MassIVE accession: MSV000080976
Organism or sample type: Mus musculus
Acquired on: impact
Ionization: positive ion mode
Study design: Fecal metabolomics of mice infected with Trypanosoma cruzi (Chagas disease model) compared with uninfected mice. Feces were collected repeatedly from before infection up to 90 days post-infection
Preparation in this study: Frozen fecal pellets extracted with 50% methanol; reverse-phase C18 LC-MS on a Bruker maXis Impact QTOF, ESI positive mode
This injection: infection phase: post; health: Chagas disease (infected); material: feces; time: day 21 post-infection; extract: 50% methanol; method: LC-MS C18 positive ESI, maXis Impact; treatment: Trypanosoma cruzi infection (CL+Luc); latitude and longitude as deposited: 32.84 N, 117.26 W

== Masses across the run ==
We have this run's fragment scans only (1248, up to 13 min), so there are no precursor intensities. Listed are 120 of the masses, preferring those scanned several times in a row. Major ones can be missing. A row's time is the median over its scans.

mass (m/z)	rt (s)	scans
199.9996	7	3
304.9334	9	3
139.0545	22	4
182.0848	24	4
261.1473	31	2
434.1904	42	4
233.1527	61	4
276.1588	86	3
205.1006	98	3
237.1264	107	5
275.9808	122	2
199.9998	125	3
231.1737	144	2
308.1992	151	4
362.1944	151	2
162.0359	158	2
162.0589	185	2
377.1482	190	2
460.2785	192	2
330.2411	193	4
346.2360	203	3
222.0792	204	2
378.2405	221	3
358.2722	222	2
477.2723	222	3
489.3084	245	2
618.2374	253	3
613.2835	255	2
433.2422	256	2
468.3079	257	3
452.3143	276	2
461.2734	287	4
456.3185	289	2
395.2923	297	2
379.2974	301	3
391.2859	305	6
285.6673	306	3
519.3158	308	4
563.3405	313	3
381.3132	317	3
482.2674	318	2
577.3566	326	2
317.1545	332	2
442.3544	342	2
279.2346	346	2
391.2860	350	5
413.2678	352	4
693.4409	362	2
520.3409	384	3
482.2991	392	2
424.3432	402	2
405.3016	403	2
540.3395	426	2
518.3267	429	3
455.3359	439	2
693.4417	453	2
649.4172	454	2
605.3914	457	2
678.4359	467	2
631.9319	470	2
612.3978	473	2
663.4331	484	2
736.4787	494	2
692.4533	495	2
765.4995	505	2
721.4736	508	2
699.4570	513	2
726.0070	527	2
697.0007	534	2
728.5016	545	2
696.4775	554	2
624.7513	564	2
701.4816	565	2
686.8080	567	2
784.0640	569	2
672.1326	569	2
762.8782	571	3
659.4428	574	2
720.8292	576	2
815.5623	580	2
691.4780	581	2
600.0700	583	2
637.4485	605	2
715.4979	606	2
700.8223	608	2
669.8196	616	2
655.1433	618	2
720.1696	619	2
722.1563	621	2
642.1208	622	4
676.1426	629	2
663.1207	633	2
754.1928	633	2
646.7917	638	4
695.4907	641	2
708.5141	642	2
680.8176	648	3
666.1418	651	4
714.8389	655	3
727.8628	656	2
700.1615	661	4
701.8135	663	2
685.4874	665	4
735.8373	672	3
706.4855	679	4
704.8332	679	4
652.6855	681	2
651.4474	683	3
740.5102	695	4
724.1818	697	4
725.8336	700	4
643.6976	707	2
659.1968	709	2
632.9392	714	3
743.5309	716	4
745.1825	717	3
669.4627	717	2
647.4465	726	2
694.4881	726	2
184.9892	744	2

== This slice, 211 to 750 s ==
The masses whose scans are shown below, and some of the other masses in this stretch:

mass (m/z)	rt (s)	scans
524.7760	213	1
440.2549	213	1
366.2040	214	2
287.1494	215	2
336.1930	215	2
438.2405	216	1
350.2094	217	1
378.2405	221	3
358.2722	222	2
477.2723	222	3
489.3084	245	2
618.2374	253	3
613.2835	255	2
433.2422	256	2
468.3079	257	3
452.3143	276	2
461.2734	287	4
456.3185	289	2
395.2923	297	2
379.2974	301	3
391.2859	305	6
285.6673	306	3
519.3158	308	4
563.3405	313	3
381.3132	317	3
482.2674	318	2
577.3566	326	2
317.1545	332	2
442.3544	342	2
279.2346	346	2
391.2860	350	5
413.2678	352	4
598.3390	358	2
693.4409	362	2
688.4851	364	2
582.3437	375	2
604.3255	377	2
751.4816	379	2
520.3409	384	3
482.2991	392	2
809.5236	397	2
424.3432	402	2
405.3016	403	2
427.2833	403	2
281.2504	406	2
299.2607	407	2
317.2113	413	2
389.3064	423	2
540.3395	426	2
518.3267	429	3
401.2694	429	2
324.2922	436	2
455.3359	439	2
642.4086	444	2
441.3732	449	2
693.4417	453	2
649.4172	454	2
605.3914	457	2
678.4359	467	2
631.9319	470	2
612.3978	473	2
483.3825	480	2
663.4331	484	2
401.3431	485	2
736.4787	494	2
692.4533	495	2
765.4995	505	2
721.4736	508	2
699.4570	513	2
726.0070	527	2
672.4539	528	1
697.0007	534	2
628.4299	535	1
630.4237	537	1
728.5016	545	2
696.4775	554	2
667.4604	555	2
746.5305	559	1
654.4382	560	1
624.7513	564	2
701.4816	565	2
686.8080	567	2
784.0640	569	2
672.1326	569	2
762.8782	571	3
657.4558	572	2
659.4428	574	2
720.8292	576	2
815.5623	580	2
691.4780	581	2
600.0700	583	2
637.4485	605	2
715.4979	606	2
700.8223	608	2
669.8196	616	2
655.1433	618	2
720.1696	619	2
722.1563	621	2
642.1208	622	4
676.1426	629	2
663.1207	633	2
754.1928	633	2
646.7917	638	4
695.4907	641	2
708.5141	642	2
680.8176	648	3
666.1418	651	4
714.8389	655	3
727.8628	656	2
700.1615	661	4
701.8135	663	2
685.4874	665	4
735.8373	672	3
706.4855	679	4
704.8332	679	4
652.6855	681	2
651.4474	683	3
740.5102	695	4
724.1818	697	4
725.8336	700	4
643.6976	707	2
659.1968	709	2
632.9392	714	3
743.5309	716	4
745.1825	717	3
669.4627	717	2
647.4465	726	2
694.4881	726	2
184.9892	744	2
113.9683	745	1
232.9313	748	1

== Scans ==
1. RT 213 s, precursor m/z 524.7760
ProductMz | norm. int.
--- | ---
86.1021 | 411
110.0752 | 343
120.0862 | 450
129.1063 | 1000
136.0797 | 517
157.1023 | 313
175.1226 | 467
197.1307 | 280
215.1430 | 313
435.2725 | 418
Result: No annotation.

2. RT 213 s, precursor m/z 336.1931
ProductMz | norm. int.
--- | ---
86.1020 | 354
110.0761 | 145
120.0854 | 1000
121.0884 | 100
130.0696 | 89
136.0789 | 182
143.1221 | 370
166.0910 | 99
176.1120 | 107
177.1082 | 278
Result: Ion formula C17H26N3O4+; adduct and structure open. Some main peaks are unassigned, so the spectrum may be mixed.

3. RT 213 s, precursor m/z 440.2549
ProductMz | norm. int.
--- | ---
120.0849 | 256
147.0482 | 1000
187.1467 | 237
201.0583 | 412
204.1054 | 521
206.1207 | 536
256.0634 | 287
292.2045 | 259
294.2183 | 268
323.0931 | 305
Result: Ion C25H34N3O4+, likely [M+H]+ of C25H33N3O4; structure open. Some main peaks are unassigned, so the spectrum may be mixed.

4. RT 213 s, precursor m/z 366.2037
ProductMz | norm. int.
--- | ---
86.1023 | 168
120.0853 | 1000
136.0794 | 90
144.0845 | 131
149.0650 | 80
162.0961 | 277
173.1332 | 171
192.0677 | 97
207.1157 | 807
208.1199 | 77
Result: Best ion formula, uncertain: C18H28N3O5+. This scan alone may not settle the call.

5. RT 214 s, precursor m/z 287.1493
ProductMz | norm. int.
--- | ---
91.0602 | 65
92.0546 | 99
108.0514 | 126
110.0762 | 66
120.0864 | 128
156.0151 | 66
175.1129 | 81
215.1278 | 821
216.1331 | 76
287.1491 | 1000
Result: Ion C12H24NaO6+, likely [M+Na]+ of C12H24O6; structure open. Likely class: Carboxylic acids and derivatives. This scan alone may not settle the call.
Ranked candidates for C12H24O6 [M+Na]+: 3-[2-[2-(2-propoxyethoxy)ethoxy]ethoxy]propanoic acid, CCCOCCOCCOCCOCCC(=O)O, p=0.39; none of these, p=0.61

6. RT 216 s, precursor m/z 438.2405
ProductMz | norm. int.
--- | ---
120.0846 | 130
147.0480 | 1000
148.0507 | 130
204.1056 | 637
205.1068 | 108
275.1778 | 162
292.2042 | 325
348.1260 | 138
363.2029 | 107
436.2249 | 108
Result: Best ion formula, uncertain: C25H32N3O4+. This scan alone may not settle the call. Some main peaks are unassigned, so the spectrum may be mixed.

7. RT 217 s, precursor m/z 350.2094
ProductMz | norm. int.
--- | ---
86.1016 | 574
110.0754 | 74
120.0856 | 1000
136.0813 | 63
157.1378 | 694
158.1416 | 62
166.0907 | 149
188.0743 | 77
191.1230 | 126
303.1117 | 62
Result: Ion formula C18H28N3O4+; adduct and structure open. This scan alone may not settle the call. Some main peaks are unassigned, so the spectrum may be mixed.

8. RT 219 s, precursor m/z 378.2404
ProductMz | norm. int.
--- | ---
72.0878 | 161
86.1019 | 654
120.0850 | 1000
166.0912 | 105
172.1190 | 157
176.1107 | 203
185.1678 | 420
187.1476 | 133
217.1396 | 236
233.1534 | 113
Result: Best ion formula, uncertain: C20H32N3O4+. This scan alone may not settle the call. Some main peaks are unassigned, so the spectrum may be mixed.

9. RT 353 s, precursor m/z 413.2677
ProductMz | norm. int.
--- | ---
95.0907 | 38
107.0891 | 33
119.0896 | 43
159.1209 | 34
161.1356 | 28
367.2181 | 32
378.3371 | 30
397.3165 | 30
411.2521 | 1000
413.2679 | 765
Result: Ion formula C24H38NaO4+; adduct and structure open. This scan alone may not settle the call.

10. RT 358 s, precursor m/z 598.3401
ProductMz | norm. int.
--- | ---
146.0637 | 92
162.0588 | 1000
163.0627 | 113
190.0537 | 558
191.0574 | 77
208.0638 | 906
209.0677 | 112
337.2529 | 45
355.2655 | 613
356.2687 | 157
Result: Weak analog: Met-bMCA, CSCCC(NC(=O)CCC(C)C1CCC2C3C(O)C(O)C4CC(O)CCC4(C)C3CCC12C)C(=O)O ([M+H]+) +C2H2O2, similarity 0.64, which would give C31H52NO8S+.

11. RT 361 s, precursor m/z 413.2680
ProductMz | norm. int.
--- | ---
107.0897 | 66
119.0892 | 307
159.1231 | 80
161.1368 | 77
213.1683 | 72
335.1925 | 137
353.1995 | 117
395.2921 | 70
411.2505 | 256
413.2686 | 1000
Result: Best ion formula, uncertain: C24H38NaO4+.

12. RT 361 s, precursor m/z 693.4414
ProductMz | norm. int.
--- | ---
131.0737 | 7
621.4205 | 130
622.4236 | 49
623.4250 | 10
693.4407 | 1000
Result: Ion C33H66NaO13+, likely [M+Na]+ of C33H66O13; structure open. This ion alone may not settle the call.

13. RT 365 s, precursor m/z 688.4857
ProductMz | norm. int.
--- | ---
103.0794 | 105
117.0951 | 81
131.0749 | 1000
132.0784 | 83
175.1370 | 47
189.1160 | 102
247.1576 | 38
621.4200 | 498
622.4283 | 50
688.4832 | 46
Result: Elutes with scan 12, and together they fit one molecule, C33H66O13, as [M+Na]+ there and [M+NH4]+ here. So this ion is probably C33H70NO13+.
Fragment ions: 688.4832 = C33H70NO13+ precursor; 621.4200 = C32H61O11+

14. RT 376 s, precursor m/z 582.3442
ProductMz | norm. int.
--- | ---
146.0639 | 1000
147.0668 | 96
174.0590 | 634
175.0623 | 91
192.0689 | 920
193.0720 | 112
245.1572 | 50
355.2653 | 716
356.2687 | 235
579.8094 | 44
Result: Ion formula C34H48NO7+; adduct and structure open. This scan alone may not settle the call. Some main peaks are unassigned, so the spectrum may be mixed.

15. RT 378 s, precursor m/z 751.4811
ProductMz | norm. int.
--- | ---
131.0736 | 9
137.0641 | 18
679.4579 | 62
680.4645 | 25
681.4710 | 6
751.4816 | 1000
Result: Best ion formula, uncertain: C36H72NaO14+. This ion alone may not settle the call.

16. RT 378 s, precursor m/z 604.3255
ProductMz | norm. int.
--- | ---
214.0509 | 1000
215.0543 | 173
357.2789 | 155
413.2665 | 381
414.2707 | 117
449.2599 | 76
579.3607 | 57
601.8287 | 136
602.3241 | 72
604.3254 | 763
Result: Best ion formula, uncertain: C34H47NNaO7+.
Fragment ions: 604.3254 = C34H47NNaO7+ precursor; 413.2665 = C24H38NaO4+; 214.0509 = C12H8NO3+
Ranked candidates for C34H47NO7 [M+Na]+: CC(CCC(=O)O)C1CCC2C3C(O)CC4CC(OC(=O)CC5C(=O)Nc6ccccc65)CCC4(C)C3CC(O)C12C (in silico), p=0.23; none of these, p=0.77

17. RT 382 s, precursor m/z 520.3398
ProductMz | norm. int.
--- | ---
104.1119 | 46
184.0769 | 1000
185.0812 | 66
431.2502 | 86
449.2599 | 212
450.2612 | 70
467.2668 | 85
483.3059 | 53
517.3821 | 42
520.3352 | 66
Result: Ion C26H51NO7P+, likely [M+H]+ of C26H50NO7P; structure open. Likely class: Glycerophospholipids. This scan alone may not settle the call.
Fragment ions: 184.0769 = C12H10NO+

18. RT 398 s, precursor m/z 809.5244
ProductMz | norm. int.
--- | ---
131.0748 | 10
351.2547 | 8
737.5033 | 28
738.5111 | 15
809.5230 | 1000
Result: Best ion formula, uncertain: C39H78NaO15+. This ion alone may not settle the call.

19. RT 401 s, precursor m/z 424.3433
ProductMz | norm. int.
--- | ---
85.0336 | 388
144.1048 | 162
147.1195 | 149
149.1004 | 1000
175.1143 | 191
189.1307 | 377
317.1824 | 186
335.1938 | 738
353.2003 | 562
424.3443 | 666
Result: Best ion formula, uncertain: C25H46NO4+. This scan alone may not settle the call. Some main peaks are unassigned, so the spectrum may be mixed.

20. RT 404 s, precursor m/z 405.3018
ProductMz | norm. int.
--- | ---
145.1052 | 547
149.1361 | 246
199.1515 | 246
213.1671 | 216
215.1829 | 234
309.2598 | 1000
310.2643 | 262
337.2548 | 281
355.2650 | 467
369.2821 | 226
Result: Putatively methyl (3alpha)-3-hydroxy-12-oxocholan-24-oate (C25H40O4, [M+H]+): COC(=O)CCC(C)C1CCC2C3CCC4CC(O)CCC4(C)C3CC(=O)C12C.
Fragment ions: 369.2821 = C25H37O2+; 355.2650 = C24H35O2+; 337.2548 = C24H33O+; 309.2598 = C23H33+

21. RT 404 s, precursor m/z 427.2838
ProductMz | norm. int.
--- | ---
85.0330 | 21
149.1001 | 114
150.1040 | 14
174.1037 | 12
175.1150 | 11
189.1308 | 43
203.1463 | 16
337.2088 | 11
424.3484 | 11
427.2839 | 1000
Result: Elutes with scan 20, and the two masses fit one molecule, C25H40O4, as [M+H]+ there and [M+Na]+ here. So this ion is probably C25H40NaO4+.

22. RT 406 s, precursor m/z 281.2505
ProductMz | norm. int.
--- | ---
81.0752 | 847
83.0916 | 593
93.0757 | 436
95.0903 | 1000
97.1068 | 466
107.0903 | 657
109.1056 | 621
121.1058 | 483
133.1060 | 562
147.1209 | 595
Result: Best ion formula, uncertain: C18H33O2+. This scan alone may not settle the call. Some main peaks are unassigned, so the spectrum may be mixed.

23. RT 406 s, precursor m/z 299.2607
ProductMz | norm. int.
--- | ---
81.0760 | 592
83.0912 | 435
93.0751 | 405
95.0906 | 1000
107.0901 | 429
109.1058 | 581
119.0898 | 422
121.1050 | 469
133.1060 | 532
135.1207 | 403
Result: Ion formula C18H35O3+; adduct and structure open. This scan alone may not settle the call. Some main peaks are unassigned, so the spectrum may be mixed.

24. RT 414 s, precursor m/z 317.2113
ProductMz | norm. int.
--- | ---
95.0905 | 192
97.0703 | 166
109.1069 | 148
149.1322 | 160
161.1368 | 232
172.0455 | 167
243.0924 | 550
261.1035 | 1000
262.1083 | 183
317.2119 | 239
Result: Best ion formula, uncertain: C20H29O3+. This scan alone may not settle the call. Some main peaks are unassigned, so the spectrum may be mixed.

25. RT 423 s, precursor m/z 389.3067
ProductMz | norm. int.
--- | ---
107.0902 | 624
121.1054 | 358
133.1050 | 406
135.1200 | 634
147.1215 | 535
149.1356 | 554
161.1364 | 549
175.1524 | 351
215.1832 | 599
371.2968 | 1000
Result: Ion formula C25H41O3+; adduct and structure open. This scan alone may not settle the call. Some main peaks are unassigned, so the spectrum may be mixed.

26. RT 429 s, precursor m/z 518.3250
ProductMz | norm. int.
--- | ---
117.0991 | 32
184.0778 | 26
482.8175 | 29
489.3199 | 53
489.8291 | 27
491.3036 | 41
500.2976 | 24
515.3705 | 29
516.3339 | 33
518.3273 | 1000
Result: Best ion formula, uncertain: C26H49NO7P+. This scan alone may not settle the call.

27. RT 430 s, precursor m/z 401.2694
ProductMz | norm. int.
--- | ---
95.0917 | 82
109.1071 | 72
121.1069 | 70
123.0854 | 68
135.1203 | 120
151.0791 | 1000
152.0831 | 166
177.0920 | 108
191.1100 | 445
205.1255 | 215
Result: Best ion formula, uncertain: C25H37O4+. This scan alone may not settle the call. Some main peaks are unassigned, so the spectrum may be mixed.

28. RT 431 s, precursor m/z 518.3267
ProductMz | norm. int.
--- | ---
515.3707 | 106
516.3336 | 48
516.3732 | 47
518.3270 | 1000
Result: Best ion formula, uncertain: C26H49NO7P+. This scan alone may not settle the call.

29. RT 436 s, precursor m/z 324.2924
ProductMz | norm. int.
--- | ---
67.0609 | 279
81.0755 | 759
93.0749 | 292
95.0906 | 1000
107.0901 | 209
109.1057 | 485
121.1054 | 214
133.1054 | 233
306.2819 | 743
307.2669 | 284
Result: Ion formula C20H38NO2+; adduct and structure open. This scan alone may not settle the call. Some main peaks are unassigned, so the spectrum may be mixed.

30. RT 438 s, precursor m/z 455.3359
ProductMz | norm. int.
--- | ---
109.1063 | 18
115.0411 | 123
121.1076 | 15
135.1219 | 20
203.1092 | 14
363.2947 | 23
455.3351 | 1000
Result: Ion formula C24H48NaO6+; adduct and structure open. This scan alone may not settle the call.

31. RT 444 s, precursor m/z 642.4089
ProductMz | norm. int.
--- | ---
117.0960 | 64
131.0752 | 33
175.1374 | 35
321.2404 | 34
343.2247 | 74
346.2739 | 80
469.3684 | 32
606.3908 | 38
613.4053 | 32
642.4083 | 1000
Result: Losses from the precursor: 2 H2O to 606.3908.

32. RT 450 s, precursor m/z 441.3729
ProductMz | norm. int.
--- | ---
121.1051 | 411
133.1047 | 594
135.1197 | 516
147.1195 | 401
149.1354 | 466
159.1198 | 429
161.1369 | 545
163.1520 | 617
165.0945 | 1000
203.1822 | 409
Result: Ion formula C30H49O2+; adduct and structure open. This scan alone may not settle the call. Some main peaks are unassigned, so the spectrum may be mixed.

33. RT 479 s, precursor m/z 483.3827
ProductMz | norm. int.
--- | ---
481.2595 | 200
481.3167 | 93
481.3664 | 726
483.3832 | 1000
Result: Best ion formula, uncertain: C30H52NaO3+.

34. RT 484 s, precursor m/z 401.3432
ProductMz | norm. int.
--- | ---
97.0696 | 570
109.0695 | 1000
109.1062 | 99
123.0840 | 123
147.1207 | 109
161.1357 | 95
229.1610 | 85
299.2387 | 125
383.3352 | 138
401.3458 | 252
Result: Ion C27H45O2+, likely [M+H]+ of C27H44O2; structure open. Some main peaks are unassigned, so the spectrum may be mixed.

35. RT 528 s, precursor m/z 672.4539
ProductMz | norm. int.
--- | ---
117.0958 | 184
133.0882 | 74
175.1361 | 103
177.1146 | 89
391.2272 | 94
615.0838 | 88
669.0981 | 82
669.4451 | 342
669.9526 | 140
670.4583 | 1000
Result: Best ion formula, uncertain: C32H66NO13+. The call may need more than this one scan. Some main peaks are unassigned, so the spectrum may be mixed.

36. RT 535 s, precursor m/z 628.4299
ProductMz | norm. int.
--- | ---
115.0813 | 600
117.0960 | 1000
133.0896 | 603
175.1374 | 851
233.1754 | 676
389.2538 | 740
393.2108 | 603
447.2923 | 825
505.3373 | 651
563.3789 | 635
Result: Reads as siloxane background ion. This scan alone may not settle the call.

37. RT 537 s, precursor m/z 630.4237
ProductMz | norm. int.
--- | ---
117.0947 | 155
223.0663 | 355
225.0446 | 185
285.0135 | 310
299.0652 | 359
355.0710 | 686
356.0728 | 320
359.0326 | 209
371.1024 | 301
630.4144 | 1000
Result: Reads as siloxane background ion.

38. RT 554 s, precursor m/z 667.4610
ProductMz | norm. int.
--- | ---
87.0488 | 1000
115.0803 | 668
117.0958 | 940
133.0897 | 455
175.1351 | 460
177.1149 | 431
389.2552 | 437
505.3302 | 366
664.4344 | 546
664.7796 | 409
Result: No annotation.

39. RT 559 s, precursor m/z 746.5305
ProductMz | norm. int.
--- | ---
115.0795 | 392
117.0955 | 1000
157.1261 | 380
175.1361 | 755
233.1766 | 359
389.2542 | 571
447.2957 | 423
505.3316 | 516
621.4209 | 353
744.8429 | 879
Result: Best ion formula, uncertain: C36H76NO14+. The call may need more than this one scan.

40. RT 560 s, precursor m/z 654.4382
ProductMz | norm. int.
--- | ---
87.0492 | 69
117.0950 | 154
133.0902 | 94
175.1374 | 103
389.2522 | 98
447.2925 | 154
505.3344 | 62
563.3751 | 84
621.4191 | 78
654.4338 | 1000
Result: Losses from the precursor: C3H9NO2 to 563.3751.

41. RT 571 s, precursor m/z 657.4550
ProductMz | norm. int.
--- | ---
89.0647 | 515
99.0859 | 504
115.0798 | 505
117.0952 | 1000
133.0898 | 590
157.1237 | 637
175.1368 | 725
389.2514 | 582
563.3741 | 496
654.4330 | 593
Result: Best ion formula, uncertain: C34H66NaO10+. The call may need more than this one scan. Some main peaks are unassigned, so the spectrum may be mixed.

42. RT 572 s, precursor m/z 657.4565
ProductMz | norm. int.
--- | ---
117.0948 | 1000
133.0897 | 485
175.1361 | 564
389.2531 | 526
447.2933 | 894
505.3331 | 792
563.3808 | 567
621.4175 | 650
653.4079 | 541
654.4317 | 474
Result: Best ion formula, uncertain: C34H66NaO10+. The call may need more than this one scan. Some main peaks are unassigned, so the spectrum may be mixed.

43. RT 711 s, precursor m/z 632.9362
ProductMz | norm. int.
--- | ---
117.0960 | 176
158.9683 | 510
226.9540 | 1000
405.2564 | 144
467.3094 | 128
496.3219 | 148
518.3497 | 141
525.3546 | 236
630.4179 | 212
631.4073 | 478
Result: Reads as inorganic or metal-containing ion. This scan alone may not settle the call.

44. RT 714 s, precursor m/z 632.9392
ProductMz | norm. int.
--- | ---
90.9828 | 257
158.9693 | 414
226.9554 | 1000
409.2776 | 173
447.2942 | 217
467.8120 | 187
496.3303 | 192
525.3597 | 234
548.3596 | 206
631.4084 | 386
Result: Reads as inorganic or metal-containing ion. This scan alone may not settle the call.

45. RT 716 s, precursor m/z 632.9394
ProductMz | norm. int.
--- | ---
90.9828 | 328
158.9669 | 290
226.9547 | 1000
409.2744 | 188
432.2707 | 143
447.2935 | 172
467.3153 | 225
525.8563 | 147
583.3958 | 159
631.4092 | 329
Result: Reads as inorganic or metal-containing ion. This scan alone may not settle the call.

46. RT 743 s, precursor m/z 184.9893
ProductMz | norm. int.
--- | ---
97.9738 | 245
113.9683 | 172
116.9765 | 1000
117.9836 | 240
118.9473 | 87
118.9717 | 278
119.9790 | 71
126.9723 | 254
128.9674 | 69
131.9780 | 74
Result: Reads as inorganic or metal-containing ion.

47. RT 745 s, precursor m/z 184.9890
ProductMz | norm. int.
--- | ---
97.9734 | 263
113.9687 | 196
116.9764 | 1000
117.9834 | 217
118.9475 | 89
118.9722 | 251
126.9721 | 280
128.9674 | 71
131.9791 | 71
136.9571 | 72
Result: Reads as inorganic or metal-containing ion.

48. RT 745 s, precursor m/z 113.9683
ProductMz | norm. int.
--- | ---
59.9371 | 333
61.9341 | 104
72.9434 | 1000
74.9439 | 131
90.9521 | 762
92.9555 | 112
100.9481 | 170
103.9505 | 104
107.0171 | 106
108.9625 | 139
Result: Reads as inorganic or metal-containing ion.

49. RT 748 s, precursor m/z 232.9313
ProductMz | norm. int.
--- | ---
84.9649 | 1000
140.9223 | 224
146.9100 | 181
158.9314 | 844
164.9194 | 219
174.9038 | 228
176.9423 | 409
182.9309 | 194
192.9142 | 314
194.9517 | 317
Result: Reads as inorganic or metal-containing ion.

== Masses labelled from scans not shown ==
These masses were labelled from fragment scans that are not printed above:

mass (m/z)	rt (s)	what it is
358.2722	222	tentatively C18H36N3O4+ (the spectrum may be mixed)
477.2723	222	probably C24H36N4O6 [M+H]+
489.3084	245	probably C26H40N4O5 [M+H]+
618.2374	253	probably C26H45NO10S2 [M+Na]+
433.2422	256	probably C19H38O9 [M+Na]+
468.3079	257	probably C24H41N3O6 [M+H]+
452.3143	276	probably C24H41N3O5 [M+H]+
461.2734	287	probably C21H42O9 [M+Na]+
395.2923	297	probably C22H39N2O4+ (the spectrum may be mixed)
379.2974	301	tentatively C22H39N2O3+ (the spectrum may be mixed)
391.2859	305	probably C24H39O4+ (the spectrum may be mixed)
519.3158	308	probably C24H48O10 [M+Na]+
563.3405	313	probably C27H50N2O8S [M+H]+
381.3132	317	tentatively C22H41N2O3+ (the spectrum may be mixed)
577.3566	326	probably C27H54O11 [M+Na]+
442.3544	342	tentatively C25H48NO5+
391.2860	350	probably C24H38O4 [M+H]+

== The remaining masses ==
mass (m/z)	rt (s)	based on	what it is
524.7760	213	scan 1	unknown
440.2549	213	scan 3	probably C25H33N3O4 [M+H]+ (the spectrum may be mixed)
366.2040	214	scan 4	tentatively C18H28N3O5+
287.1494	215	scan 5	probably C12H24O6 [M+Na]+, in a PEG-type series, so probably a contaminant
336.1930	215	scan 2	probably C17H26N3O4+ (the spectrum may be mixed)
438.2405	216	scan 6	tentatively C25H32N3O4+ (the spectrum may be mixed)
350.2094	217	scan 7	probably C18H28N3O4+ (the spectrum may be mixed)
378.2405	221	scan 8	tentatively C20H32N3O4+ (the spectrum may be mixed)
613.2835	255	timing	probably [M+NH4]+ of the molecule that gives 618.2374 (C26H45NO10S2)
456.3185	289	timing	probably [M+NH4]+ of the molecule that gives 461.2734 (C21H42O9)
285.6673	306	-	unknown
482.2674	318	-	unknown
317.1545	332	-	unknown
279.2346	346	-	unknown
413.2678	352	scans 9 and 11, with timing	probably [M+Na]+ of the molecule that gives 391.2860 (C24H38O4)
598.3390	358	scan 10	unknown
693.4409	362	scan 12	probably C33H66O13 [M+Na]+
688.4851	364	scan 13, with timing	probably [M+NH4]+ of the molecule that gives 693.4409 (C33H66O13)
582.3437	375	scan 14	probably C34H48NO7+ (the spectrum may be mixed)
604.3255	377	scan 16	tentatively C34H47NNaO7+
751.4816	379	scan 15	tentatively C36H72NaO14+
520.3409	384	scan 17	probably C26H50NO7P [M+H]+
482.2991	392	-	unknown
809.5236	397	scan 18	tentatively C39H78NaO15+
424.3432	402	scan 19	tentatively C25H46NO4+ (the spectrum may be mixed)
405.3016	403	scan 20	putatively methyl (3alpha)-3-hydroxy-12-oxocholan-24-oate, C25H40O4 [M+H]+
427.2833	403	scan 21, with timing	probably [M+Na]+ of the molecule that gives 405.3016 (C25H40O4)
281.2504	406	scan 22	tentatively C18H33O2+ (the spectrum may be mixed)
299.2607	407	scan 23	probably C18H35O3+ (the spectrum may be mixed)
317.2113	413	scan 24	tentatively C20H29O3+ (the spectrum may be mixed)
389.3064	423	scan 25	probably C25H41O3+ (the spectrum may be mixed)
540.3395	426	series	probably a PEG-type polymer or detergent, in a series with steps of C2H4O
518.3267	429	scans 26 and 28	tentatively C26H49NO7P+, in a PEG-type series, so probably a contaminant
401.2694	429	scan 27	tentatively C25H37O4+ (the spectrum may be mixed)
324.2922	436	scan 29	probably C20H38NO2+ (the spectrum may be mixed)
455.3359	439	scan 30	probably C24H48NaO6+
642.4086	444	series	probably a PEG-type polymer or detergent, in a series with steps of C2H4O
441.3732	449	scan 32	probably C30H49O2+ (the spectrum may be mixed)
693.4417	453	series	probably a PEG-type polymer or detergent, in a series with steps of C2H4O
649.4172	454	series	probably a PEG-type polymer or detergent, in a series with steps of C2H4O
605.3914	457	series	probably a PEG-type polymer or detergent, in a series with steps of C2H4O
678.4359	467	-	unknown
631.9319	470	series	probably a PEG-type polymer or detergent, in a series with steps of C2H4O
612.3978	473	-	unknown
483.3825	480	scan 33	tentatively C30H52NaO3+
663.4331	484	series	probably a PEG-type polymer or detergent, in a series with steps of C2H4O
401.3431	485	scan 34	probably C27H44O2 [M+H]+ (the spectrum may be mixed)
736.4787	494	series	probably a PEG-type polymer or detergent, in a series with steps of C2H4O
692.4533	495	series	probably a PEG-type polymer or detergent, in a series with steps of C2H4O
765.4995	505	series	probably a PEG-type polymer or detergent, in a series with steps of C2H4O
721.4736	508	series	probably a PEG-type polymer or detergent, in a series with steps of C2H4O
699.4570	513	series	probably a PEG-type polymer or detergent, in a series with steps of C2H4O
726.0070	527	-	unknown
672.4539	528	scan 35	tentatively C32H66NO13+ (the spectrum may be mixed), in a PEG-type series, so probably a contaminant
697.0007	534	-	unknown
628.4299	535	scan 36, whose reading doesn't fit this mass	probably a PEG-type polymer or detergent, in a series with steps of C2H4O
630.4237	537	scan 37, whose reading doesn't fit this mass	unknown
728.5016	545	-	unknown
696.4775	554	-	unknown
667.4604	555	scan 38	unknown
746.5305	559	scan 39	tentatively C36H76NO14+
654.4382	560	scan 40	unknown
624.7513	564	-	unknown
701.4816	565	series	probably a PEG-type polymer or detergent, in a series with steps of C2H4O
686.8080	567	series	probably a PEG-type polymer or detergent, in a series with steps of C2H4O
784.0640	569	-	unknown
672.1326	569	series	probably a PEG-type polymer or detergent, in a series with steps of C2H4O
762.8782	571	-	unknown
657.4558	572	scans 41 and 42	tentatively C34H66NaO10+ (the spectrum may be mixed), in a PEG-type series, so probably a contaminant
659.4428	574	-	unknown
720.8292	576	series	probably a PEG-type polymer or detergent, in a series with steps of C2H4O
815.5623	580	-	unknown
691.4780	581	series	probably a PEG-type polymer or detergent, in a series with steps of C2H4O
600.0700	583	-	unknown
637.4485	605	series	probably a PEG-type polymer or detergent, in a series with steps of C2H4O
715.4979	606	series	probably a PEG-type polymer or detergent, in a series with steps of C2H4O
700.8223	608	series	probably a PEG-type polymer or detergent, in a series with steps of C2H4O
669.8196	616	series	probably a PEG-type polymer or detergent, in a series with steps of C2H4O
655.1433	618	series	probably a PEG-type polymer or detergent, in a series with steps of C2H4O
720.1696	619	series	probably a PEG-type polymer or detergent, in a series with steps of C2H4O
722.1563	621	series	probably a PEG-type polymer or detergent, in a series with steps of C2H4O
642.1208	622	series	probably a PEG-type polymer or detergent, in a series with steps of C2H4O
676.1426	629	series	probably a PEG-type polymer or detergent, in a series with steps of C2H4O
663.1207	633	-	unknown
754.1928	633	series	probably a PEG-type polymer or detergent, in a series with steps of C2H4O
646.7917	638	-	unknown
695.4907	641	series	probably a PEG-type polymer or detergent, in a series with steps of C2H4O
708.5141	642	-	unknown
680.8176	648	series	probably a PEG-type polymer or detergent, in a series with steps of C2H4O
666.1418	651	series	probably a PEG-type polymer or detergent, in a series with steps of C2H4O
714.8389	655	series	probably a PEG-type polymer or detergent, in a series with steps of C2H4O
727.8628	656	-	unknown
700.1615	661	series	probably a PEG-type polymer or detergent, in a series with steps of C2H4O
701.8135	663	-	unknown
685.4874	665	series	probably a PEG-type polymer or detergent, in a series with steps of C2H4O
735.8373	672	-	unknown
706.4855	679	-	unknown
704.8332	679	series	probably a PEG-type polymer or detergent, in a series with steps of C2H4O
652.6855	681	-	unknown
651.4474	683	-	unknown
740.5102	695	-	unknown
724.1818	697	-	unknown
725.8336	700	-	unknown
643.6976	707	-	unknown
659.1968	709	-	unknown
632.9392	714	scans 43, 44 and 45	probably an inorganic or metal-containing ion
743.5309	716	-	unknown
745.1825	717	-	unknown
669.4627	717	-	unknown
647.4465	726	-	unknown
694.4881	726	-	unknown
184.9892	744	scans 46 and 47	probably an inorganic or metal-containing ion
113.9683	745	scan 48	probably an inorganic or metal-containing ion
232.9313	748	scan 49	probably an inorganic or metal-containing ion

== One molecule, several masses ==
- At 253 s, 2 masses probably come from one molecule, C26H45NO10S2: 618.2374 [M+Na]+ and 613.2835 [M+NH4]+.
- At 287 s, 2 masses probably come from one molecule, C21H42O9: 461.2734 [M+Na]+ and 456.3185 [M+NH4]+.
- At 350 s, 2 masses probably come from one molecule, C24H38O4: 391.2860 [M+H]+ and 413.2678 [M+Na]+.
- At 362 s, 2 masses probably come from one molecule, C33H66O13: 693.4409 [M+Na]+ and 688.4851 [M+NH4]+.
- At 403 s, 2 masses probably come from one molecule, putatively methyl (3alpha)-3-hydroxy-12-oxocholan-24-oate (C25H40O4): 405.3016 [M+H]+ and 427.2833 [M+Na]+.